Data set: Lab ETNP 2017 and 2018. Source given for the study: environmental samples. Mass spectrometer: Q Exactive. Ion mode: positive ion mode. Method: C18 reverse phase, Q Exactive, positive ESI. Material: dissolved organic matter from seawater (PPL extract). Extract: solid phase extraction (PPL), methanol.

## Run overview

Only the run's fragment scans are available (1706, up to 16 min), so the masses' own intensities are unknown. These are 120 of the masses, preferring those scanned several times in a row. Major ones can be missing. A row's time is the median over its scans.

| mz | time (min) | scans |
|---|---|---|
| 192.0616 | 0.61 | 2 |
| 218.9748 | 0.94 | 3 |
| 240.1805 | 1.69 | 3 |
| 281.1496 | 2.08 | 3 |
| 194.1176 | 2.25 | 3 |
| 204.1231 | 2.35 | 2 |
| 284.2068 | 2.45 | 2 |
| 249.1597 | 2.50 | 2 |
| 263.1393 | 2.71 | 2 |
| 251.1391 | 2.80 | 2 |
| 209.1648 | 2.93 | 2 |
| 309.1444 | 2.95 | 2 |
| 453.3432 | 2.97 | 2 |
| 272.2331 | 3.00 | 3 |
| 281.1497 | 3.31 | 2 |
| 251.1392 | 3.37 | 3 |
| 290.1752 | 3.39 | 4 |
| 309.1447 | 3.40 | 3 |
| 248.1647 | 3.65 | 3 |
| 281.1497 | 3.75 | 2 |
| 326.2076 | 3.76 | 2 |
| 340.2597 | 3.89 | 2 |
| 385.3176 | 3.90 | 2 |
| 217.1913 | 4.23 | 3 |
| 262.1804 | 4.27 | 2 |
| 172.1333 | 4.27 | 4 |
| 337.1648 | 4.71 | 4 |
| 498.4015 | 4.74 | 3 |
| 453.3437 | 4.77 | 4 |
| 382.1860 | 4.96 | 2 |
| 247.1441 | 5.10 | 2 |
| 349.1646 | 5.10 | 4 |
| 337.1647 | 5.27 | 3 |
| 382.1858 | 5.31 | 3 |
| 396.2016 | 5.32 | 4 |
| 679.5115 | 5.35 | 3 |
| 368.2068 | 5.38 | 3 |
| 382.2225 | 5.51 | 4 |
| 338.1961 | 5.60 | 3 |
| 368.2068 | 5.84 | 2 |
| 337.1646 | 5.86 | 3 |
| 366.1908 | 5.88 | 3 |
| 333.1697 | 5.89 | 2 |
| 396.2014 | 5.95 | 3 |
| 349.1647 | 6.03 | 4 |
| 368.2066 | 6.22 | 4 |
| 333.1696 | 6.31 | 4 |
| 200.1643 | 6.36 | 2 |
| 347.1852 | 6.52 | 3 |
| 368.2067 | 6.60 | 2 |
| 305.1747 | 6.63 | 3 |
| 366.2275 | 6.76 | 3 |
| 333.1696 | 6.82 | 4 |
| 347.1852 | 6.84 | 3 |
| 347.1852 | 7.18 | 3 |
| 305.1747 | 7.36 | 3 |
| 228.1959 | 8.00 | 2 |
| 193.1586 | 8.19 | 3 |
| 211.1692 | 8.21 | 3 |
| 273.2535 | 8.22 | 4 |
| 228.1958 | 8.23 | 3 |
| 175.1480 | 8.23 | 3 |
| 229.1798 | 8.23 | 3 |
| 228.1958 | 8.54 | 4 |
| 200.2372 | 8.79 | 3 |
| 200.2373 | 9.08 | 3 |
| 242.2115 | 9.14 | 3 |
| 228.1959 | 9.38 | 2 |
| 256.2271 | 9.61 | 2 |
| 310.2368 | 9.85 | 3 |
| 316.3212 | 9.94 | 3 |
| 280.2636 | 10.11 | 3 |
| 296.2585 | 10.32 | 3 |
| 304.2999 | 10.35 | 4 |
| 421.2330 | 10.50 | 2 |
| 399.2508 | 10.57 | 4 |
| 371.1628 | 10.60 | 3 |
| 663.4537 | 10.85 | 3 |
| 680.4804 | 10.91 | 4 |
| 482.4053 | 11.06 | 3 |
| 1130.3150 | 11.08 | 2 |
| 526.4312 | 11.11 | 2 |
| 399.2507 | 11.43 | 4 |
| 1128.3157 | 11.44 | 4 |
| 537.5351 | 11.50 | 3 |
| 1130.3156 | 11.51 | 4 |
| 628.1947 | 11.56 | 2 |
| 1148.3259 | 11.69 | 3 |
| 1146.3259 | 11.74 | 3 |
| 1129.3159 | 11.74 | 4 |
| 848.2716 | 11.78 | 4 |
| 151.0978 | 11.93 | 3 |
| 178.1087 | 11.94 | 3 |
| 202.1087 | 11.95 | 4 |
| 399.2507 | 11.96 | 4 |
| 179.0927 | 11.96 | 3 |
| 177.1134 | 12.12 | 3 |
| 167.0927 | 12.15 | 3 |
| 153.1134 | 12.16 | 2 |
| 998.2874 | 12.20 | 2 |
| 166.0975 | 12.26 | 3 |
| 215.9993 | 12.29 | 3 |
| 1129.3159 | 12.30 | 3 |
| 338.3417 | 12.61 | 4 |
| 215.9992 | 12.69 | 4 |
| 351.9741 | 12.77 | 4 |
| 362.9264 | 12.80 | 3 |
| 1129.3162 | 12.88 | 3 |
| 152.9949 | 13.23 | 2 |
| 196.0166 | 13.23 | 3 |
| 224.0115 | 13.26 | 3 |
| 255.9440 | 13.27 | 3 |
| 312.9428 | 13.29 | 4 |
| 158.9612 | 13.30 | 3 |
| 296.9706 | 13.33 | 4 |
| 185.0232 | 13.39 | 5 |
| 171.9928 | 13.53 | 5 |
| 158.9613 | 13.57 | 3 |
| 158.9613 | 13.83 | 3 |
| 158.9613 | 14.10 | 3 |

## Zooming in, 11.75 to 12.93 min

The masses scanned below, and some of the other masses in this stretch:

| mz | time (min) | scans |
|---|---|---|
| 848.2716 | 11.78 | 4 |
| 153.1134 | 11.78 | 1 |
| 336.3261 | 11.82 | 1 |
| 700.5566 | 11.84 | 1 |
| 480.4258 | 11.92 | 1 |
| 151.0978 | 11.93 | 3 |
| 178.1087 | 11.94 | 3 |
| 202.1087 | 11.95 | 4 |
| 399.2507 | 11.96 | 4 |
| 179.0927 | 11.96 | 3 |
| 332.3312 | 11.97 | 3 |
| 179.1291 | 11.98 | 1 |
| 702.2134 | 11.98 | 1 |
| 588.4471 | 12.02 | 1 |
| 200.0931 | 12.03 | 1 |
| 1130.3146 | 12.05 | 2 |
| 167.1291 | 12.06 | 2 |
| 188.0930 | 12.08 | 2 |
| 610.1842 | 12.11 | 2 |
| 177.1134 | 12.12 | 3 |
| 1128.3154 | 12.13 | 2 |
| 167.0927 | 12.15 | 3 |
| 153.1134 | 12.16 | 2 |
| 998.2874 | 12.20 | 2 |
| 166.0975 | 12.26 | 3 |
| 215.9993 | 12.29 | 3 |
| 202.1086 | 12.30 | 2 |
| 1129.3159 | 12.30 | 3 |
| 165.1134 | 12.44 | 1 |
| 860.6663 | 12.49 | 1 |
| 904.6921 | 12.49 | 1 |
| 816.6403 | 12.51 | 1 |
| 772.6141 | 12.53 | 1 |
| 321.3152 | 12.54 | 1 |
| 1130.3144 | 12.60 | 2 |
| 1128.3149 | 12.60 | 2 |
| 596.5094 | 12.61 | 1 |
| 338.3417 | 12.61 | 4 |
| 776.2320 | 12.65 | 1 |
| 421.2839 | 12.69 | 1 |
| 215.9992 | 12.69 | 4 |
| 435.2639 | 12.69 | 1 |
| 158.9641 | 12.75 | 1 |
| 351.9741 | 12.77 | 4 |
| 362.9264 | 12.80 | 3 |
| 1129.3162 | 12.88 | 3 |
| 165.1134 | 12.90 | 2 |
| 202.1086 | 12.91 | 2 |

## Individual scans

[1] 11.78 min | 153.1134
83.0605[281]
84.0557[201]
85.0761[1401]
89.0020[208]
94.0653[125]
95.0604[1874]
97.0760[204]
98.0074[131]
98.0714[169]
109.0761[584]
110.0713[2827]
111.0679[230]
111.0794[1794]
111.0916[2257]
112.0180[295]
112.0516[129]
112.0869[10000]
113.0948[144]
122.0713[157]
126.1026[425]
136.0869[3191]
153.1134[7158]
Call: Ion formula C7H13N4+; adduct and structure open.
Assigned peaks:
85.0761 C4H9N2+ (loss of C3H4N2)
95.0604 C5H7N2+ (loss of C2H6N2)
109.0761 C6H9N2+ (loss of CH4N2)
110.0713 C5H8N3+ (loss of C2H5N)
111.0916 C6H11N2+ (loss of CH2N2)
112.0869 C5H10N3+ (loss of C2H3N)
126.1026 C6H12N3+ (loss of HCN)
136.0869 C7H10N3+ (loss of NH3)
153.1134 precursor

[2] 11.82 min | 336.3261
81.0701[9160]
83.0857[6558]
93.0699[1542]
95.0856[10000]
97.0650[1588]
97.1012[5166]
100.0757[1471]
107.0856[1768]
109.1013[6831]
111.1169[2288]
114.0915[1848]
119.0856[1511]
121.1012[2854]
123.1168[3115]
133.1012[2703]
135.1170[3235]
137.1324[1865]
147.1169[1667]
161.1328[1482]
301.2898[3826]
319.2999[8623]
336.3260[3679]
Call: C22H42NO+; most likely C22H41NO as [M+H]+. No structure assigned.
Assigned peaks:
81.0701 C6H9+
83.0857 C6H11+
93.0699 C7H9+
95.0856 C7H11+
97.0650 C6H9O+
97.1012 C7H13+
100.0757 C5H10NO+
107.0856 C8H11+
109.1013 C8H13+
111.1169 C8H15+
114.0915 C6H12NO+
119.0856 C9H11+
121.1012 C9H13+
123.1168 C9H15+
133.1012 C10H13+
135.1170 C10H15+
137.1324 C10H17+ (loss of C12H25NO)
147.1169 C11H15+
161.1328 C12H17+
301.2898 C22H37+ (loss of H2O + NH3)
319.2999 C22H39O+ (loss of NH3)
336.3260 precursor

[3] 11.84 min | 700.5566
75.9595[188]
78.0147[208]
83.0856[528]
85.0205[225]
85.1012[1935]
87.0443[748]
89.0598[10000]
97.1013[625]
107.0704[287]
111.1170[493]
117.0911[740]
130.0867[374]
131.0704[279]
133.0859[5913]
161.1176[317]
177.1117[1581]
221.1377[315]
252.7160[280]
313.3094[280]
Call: C36H78NO11+; most likely C36H74O11 as [M+NH4]+. No structure assigned. Likely class: Organooxygen compounds.
Assigned peaks:
83.0856 C6H11+
85.1012 C6H13+
87.0443 C4H7O2+
89.0598 C4H9O2+
97.1013 C7H13+
111.1170 C8H15+
117.0911 C6H13O2+
133.0859 C6H13O3+
177.1117 C8H17O4+
Possible structures for C36H74O11 [M+NH4]+ (probability):
CCCCCCCCCCCCCCCCOCCOCCOCCOCCOCCOCCOCCOCCOCCOCCO, p=0.50
something else, p=0.50

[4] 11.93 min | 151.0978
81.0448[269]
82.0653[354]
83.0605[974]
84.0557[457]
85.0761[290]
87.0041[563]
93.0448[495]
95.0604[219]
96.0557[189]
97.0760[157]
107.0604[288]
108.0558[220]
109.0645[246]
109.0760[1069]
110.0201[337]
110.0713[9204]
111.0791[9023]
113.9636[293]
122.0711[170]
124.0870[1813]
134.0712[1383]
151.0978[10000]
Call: Ion formula C7H11N4+; adduct and structure open.
Assigned peaks:
83.0605 C4H7N2+ (loss of C3H4N2)
84.0557 C3H6N3+ (loss of C4H5N)
93.0448 C5H5N2+ (loss of C2H6N2)
109.0760 C6H9N2+ (loss of CH2N2)
110.0713 C5H8N3+ (loss of C2H3N)
124.0870 C6H10N3+ (loss of HCN)
134.0712 C7H8N3+ (loss of NH3)
151.0978 precursor

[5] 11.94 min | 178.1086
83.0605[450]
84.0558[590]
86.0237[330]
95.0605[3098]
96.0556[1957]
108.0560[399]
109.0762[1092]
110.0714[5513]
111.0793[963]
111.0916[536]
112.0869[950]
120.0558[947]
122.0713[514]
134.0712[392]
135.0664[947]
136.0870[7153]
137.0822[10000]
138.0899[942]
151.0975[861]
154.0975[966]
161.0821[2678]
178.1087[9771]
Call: Ion formula C8H12N5+; adduct and structure open.
Assigned peaks:
83.0605 C4H7N2+ (loss of C4H5N3)
84.0558 C3H6N3+ (loss of C5H6N2)
95.0605 C5H7N2+ (loss of C3H5N3)
96.0556 C4H6N3+ (loss of C4H6N2)
109.0762 C6H9N2+ (loss of C2H3N3)
110.0714 C5H8N3+ (loss of C3H4N2)
111.0916 C6H11N2+ (loss of C2HN3)
112.0869 C5H10N3+ (loss of C3H2N2)
120.0558 C6H6N3+ (loss of C2H6N2)
122.0713 C6H8N3+ (loss of C2H4N2)
135.0664 C6H7N4+ (loss of C2H5N)
136.0870 C7H10N3+ (loss of CH2N2)
137.0822 C6H9N4+ (loss of C2H3N)
151.0975 C7H11N4+ (loss of HCN)
161.0821 C8H9N4+ (loss of NH3)
178.1087 precursor

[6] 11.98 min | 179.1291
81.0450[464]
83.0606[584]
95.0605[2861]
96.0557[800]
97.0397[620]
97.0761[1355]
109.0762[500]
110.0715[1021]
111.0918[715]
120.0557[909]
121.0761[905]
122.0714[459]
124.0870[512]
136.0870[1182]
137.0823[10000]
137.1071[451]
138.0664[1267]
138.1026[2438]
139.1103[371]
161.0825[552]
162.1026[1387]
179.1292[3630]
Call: Ion formula C9H15N4+; adduct and structure open.
Assigned peaks:
81.0450 C4H5N2+ (loss of C5H10N2)
83.0606 C4H7N2+ (loss of C5H8N2)
95.0605 C5H7N2+ (loss of C4H8N2)
96.0557 C4H6N3+ (loss of C5H9N)
97.0761 C5H9N2+ (loss of C4H6N2)
109.0762 C6H9N2+ (loss of C3H6N2)
110.0715 C5H8N3+ (loss of C4H7N)
111.0918 C6H11N2+ (loss of C3H4N2)
120.0557 C6H6N3+ (loss of C3H9N)
121.0761 C7H9N2+ (loss of C2H6N2)
122.0714 C6H8N3+ (loss of C3H7N)
124.0870 C6H10N3+ (loss of C3H5N)
136.0870 C7H10N3+ (loss of C2H5N)
137.0823 C6H9N4+ (loss of C3H6)
137.1071 C8H13N2+ (loss of CH2N2)
138.1026 C7H12N3+ (loss of C2H3N)
162.1026 C9H12N3+ (loss of NH3)
179.1292 precursor

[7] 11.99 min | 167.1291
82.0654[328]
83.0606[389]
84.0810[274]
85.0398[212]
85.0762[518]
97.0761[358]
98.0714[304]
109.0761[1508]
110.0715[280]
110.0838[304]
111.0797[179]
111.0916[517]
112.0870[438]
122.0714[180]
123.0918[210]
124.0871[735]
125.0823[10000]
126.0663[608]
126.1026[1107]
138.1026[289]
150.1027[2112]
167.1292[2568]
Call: C8H15N4+; most likely C8H14N4 as [M+H]+. No structure assigned.
Assigned peaks:
85.0762 C4H9N2+ (loss of C4H6N2)
109.0761 C6H9N2+ (loss of C2H6N2)
111.0916 C6H11N2+ (loss of C2H4N2)
112.0870 C5H10N3+ (loss of C3H5N)
124.0871 C6H10N3+ (loss of C2H5N)
125.0823 C5H9N4+ (loss of C3H6)
126.1026 C6H12N3+ (loss of C2H3N)
150.1027 C8H12N3+ (loss of NH3)
167.1292 precursor

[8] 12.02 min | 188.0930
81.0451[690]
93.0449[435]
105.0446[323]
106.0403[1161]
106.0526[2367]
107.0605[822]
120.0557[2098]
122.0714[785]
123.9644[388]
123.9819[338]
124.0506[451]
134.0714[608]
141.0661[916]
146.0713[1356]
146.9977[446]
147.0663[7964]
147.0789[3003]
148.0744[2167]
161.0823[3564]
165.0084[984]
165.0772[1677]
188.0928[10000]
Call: Ion formula C9H10N5+; adduct and structure open.
Assigned peaks:
81.0451 C4H5N2+ (loss of C5H5N3)
93.0449 C5H5N2+ (loss of C4H5N3)
105.0446 C6H5N2+ (loss of C3H5N3)
106.0403 C5H4N3+ (loss of C4H6N2)
106.0526 C6H6N2+•
107.0605 C6H7N2+ (loss of C3H3N3)
120.0557 C6H6N3+ (loss of C3H4N2)
122.0714 C6H8N3+ (loss of C3H2N2)
134.0714 C7H8N3+ (loss of C2H2N2)
146.0713 C8H8N3+ (loss of CH2N2)
147.0663 C7H7N4+ (loss of C2H3N)
147.0789 C8H9N3+•
148.0744 C7H8N4+•
161.0823 C8H9N4+ (loss of HCN)
188.0928 precursor

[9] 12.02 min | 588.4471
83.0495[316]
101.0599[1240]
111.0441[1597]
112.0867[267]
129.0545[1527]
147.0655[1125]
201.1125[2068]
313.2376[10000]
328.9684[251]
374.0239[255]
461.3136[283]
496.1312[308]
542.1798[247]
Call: C32H62NO8+; most likely C32H58O8 as [M+NH4]+. No structure assigned.
Assigned peaks:
101.0599 C5H9O2+
111.0441 C6H7O2+
129.0545 C6H9O3+
147.0655 C6H11O4+
201.1125 C10H17O4+
313.2376 C18H33O4+

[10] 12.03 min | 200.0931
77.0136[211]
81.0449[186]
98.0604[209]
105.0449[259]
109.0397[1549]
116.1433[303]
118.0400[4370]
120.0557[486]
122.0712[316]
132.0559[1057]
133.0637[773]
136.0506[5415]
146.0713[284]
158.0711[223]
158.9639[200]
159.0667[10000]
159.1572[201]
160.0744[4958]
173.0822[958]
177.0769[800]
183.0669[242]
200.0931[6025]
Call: Ion formula C10H10N5+; adduct and structure open.
Assigned peaks:
118.0400 C6H4N3+ (loss of C4H6N2)
120.0557 C6H6N3+ (loss of C4H4N2)
132.0559 C7H6N3+ (loss of C3H4N2)
159.0667 C8H7N4+ (loss of C2H3N)
160.0744 C8H8N4+•
173.0822 C9H9N4+ (loss of HCN)
200.0931 precursor

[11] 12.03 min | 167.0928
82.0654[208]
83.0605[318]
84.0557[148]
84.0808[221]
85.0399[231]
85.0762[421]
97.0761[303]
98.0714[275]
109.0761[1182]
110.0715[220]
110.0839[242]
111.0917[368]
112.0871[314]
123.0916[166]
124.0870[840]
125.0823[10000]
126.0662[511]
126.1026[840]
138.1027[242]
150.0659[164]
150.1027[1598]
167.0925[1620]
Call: C7H11N4O+; most likely C7H10N4O as [M+H]+. No structure assigned. Likely class: Organonitrogen compounds.
Assigned peaks:
85.0762 C4H9N2+ (loss of C3H2N2O)
109.0761 C6H9N2+ (loss of CH2N2O)
124.0870 C6H10N3+ (loss of HNCO)
125.0823 C5H9N4+ (loss of C2H2O)
126.0662 C5H8N3O+ (loss of C2H3N)
167.0925 precursor
Possible structures for C7H10N4O [M+H]+ (probability):
CC(=O)Nc1nc(C)nc(C)n1 (in silico), p=0.06
CC(=O)Nc1nnc(C)c(C)n1 (in silico), p=0.05
N-[6-(methylamino)pyrimidin-4-yl]acetamide, CNc1cc(NC(C)=O)ncn1, p=0.04
something else, p=0.85

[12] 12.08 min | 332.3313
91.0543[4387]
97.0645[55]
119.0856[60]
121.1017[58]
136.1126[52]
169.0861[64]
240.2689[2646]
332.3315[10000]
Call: Ion formula C23H42N+; adduct and structure open. Likely class: Benzene and substituted derivatives.
Assigned peaks:
91.0543 C7H7+
240.2689 C16H34N+ (loss of C7H8)
332.3315 precursor

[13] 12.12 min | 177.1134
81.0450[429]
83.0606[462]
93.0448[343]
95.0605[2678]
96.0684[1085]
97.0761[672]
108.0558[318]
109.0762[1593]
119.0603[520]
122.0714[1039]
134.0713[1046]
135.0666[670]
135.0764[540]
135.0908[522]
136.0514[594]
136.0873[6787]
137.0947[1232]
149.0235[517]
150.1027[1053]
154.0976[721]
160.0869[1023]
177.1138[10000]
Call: Ion formula C9H13N4+; adduct and structure open.
Assigned peaks:
81.0450 C4H5N2+ (loss of C5H8N2)
83.0606 C4H7N2+ (loss of C5H6N2)
93.0448 C5H5N2+ (loss of C4H8N2)
95.0605 C5H7N2+ (loss of C4H6N2)
97.0761 C5H9N2+ (loss of C4H4N2)
108.0558 C5H6N3+ (loss of C4H7N)
109.0762 C6H9N2+ (loss of C3H4N2)
119.0603 C7H7N2+ (loss of C2H6N2)
122.0714 C6H8N3+ (loss of C3H5N)
134.0713 C7H8N3+ (loss of C2H5N)
135.0666 C6H7N4+ (loss of C3H6)
135.0908 C8H11N2+ (loss of CH2N2)
136.0873 C7H10N3+ (loss of C2H3N)
137.0947 C7H11N3+•
150.1027 C8H12N3+ (loss of HCN)
160.0869 C9H10N3+ (loss of NH3)
177.1138 precursor

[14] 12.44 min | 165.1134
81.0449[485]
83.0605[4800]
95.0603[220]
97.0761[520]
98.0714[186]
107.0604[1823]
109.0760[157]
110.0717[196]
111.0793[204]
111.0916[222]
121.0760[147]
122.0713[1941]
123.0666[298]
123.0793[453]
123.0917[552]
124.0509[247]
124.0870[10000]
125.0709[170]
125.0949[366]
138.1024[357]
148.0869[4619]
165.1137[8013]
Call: Ion formula C8H13N4+; adduct and structure open.
Assigned peaks:
81.0449 C4H5N2+ (loss of C4H8N2)
83.0605 C4H7N2+ (loss of C4H6N2)
97.0761 C5H9N2+ (loss of C3H4N2)
107.0604 C6H7N2+ (loss of C2H6N2)
122.0713 C6H8N3+ (loss of C2H5N)
123.0917 C7H11N2+ (loss of CH2N2)
124.0870 C6H10N3+ (loss of C2H3N)
148.0869 C8H10N3+ (loss of NH3)
165.1137 precursor

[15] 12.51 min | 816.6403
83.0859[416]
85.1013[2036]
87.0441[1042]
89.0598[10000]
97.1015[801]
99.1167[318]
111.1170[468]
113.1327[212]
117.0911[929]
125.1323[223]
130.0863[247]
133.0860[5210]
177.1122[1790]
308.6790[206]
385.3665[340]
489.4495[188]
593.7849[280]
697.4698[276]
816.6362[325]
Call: C42H90NO13+; most likely C42H86O13 as [M+NH4]+. No structure assigned. Likely class: Organooxygen compounds.
Assigned peaks:
83.0859 C6H11+
85.1013 C6H13+
87.0441 C4H7O2+
89.0598 C4H9O2+
97.1015 C7H13+
111.1170 C8H15+
117.0911 C6H13O2+
133.0860 C6H13O3+
177.1122 C8H17O4+
816.6362 precursor

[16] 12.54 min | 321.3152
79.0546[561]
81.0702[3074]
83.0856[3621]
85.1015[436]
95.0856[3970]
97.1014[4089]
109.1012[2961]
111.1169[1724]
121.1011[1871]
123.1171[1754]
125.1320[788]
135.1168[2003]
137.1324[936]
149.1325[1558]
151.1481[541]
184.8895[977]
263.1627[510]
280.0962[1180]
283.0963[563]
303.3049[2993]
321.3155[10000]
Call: Ion formula C22H41O+; adduct and structure open. Likely class: Fatty Acyls.
Assigned peaks:
79.0546 C6H7+
81.0702 C6H9+
83.0856 C6H11+
85.1015 C6H13+
95.0856 C7H11+
97.1014 C7H13+
109.1012 C8H13+
111.1169 C8H15+
121.1011 C9H13+
123.1171 C9H15+ (loss of C13H26O)
125.1320 C9H17+ (loss of C13H24O)
135.1168 C10H15+ (loss of C12H26O)
137.1324 C10H17+ (loss of C12H24O)
149.1325 C11H17+ (loss of C11H24O)
151.1481 C11H19+ (loss of C11H22O)
303.3049 C22H39+ (loss of H2O)
321.3155 precursor

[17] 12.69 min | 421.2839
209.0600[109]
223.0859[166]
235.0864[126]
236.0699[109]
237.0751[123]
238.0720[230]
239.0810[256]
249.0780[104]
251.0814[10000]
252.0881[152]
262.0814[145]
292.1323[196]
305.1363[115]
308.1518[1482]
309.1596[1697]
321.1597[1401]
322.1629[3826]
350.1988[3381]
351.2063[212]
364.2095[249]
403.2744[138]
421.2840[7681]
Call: C27H37N2O2+; most likely C27H36N2O2 as [M+H]+. No structure assigned. Likely class: Anthracenes.
Assigned peaks:
251.0814 C15H11N2O2+ (loss of C12H26)
308.1518 C19H20N2O2+•
309.1596 C19H21N2O2+ (loss of C8H16)
321.1597 C20H21N2O2+ (loss of C7H16)
350.1988 C22H26N2O2+•
421.2840 precursor
Possible structures for C27H36N2O2 [M+H]+ (probability):
1-(2-ethylhexylamino)-4-(pentylamino)anthracene-9,10-dione, CCCCCNc1ccc(NCC(CC)CCCC)c2c1C(=O)c1ccccc1C2=O, p=0.10
CCCCCCCCNc1ccc(NCCCCC)c2c1C(=O)c1ccccc1C2=O (in silico), p=0.09
CCCCC(CC)CNc1ccc(NCCC(C)C)c2c1C(=O)c1ccccc1C2=O, p=0.09
something else, p=0.72

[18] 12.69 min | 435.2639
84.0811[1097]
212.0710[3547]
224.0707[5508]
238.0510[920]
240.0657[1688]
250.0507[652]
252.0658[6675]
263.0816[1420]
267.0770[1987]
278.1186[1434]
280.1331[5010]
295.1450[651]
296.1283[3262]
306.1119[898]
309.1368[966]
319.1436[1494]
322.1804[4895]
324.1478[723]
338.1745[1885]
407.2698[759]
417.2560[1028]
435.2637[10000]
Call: Best formula C27H34N2O3 as [M+H]+; not identified further.
Assigned peaks:
84.0811 C5H10N+
212.0710 C13H10NO2+
224.0707 C14H10NO2+
240.0657 C14H10NO3+ (loss of C13H25N)
250.0507 C15H8NO3+ (loss of C12H27N)
252.0658 C15H10NO3+ (loss of C12H25N)
263.0816 C16H11N2O2+ (loss of C11H24O)
267.0770 C15H11N2O3+ (loss of C12H24)
278.1186 C18H16NO2+ (loss of C9H19NO)
280.1331 C18H18NO2+ (loss of C9H17NO)
295.1450 C18H19N2O2+ (loss of C9H16O)
296.1283 C18H18NO3+ (loss of C9H17N)
306.1119 C19H16NO3+ (loss of C8H19N)
309.1368 C19H19NO3+•
319.1436 C20H19N2O2+ (loss of C7H16O)
322.1804 C21H24NO2+ (loss of C6H11NO)
324.1478 C19H20N2O3+•
338.1745 C21H24NO3+ (loss of C6H11N)
407.2698 C26H35N2O2+ (loss of CO)
435.2637 precursor

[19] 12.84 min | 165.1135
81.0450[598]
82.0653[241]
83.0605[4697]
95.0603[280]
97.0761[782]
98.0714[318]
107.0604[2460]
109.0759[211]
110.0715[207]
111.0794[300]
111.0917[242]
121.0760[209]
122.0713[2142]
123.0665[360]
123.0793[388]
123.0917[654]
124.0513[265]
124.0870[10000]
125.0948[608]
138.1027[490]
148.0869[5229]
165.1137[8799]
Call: Ion formula C8H13N4+; adduct and structure open.
Assigned peaks:
81.0450 C4H5N2+ (loss of C4H8N2)
83.0605 C4H7N2+ (loss of C4H6N2)
97.0761 C5H9N2+ (loss of C3H4N2)
107.0604 C6H7N2+ (loss of C2H6N2)
122.0713 C6H8N3+ (loss of C2H5N)
123.0917 C7H11N2+ (loss of CH2N2)
124.0870 C6H10N3+ (loss of C2H3N)
138.1027 C7H12N3+ (loss of HCN)
148.0869 C8H10N3+ (loss of NH3)
165.1137 precursor

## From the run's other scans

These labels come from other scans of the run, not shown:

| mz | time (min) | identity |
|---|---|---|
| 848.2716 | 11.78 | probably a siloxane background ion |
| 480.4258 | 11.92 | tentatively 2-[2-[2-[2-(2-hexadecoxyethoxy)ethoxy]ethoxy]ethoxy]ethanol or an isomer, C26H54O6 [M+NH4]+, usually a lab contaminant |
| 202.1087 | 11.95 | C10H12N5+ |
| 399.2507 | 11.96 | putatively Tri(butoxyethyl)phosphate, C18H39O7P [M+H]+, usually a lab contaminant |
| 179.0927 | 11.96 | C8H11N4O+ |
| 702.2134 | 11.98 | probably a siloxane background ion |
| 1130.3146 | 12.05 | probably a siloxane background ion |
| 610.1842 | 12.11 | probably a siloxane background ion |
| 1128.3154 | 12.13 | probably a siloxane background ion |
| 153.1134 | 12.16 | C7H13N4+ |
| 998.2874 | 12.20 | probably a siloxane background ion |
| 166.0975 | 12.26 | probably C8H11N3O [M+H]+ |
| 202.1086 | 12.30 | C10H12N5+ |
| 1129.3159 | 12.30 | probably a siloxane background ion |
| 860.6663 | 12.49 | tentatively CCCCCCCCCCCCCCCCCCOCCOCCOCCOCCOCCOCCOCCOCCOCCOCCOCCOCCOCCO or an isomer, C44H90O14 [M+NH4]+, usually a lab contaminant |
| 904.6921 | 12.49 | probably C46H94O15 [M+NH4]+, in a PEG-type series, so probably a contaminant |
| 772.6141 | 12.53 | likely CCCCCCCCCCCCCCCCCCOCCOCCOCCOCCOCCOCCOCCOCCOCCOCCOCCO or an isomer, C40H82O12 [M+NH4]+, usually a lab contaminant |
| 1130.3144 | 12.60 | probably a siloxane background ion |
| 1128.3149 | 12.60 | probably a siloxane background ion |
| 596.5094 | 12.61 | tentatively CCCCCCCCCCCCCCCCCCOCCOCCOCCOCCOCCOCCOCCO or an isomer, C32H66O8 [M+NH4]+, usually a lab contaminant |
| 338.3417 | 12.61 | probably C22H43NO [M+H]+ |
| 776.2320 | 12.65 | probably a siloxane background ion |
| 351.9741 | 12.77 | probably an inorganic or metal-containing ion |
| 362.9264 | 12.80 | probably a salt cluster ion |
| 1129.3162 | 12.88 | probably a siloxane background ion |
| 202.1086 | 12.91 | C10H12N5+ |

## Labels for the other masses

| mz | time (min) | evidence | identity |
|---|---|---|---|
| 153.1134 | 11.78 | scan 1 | C7H13N4+ |
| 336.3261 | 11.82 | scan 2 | probably C22H41NO [M+H]+ |
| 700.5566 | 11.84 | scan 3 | probably C36H74O11 [M+NH4]+, in a PEG-type series, so probably a contaminant |
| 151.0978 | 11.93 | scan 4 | C7H11N4+ |
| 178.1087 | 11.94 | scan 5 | C8H12N5+ |
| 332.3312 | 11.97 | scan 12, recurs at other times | C23H42N+ (perhaps background, or a peak's tail) |
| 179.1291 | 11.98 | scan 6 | C9H15N4+ |
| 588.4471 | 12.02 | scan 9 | probably C32H58O8 [M+NH4]+ |
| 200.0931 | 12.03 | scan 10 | C10H10N5+ |
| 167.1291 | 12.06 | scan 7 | probably C8H14N4 [M+H]+ |
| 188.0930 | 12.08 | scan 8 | C9H10N5+ |
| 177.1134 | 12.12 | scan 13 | C9H13N4+ |
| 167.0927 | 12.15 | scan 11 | probably C7H10N4O [M+H]+ |
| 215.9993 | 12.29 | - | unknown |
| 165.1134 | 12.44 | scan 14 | C8H13N4+ |
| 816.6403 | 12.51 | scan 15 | probably C42H86O13 [M+NH4]+, in a PEG-type series, so probably a contaminant |
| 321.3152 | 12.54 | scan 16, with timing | probably [M+H-NH3]+ of the molecule that gives 338.3417 (C22H43NO) |
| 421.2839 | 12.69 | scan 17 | probably C27H36N2O2 [M+H]+ |
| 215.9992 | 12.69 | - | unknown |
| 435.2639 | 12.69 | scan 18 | probably C27H34N2O3 [M+H]+ |
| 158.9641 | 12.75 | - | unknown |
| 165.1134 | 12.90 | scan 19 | C8H13N4+ |

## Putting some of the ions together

- At 12.61 min, 2 masses probably come from one molecule, C22H43NO: 338.3417 [M+H]+ and 321.3152 [M+H-NH3]+.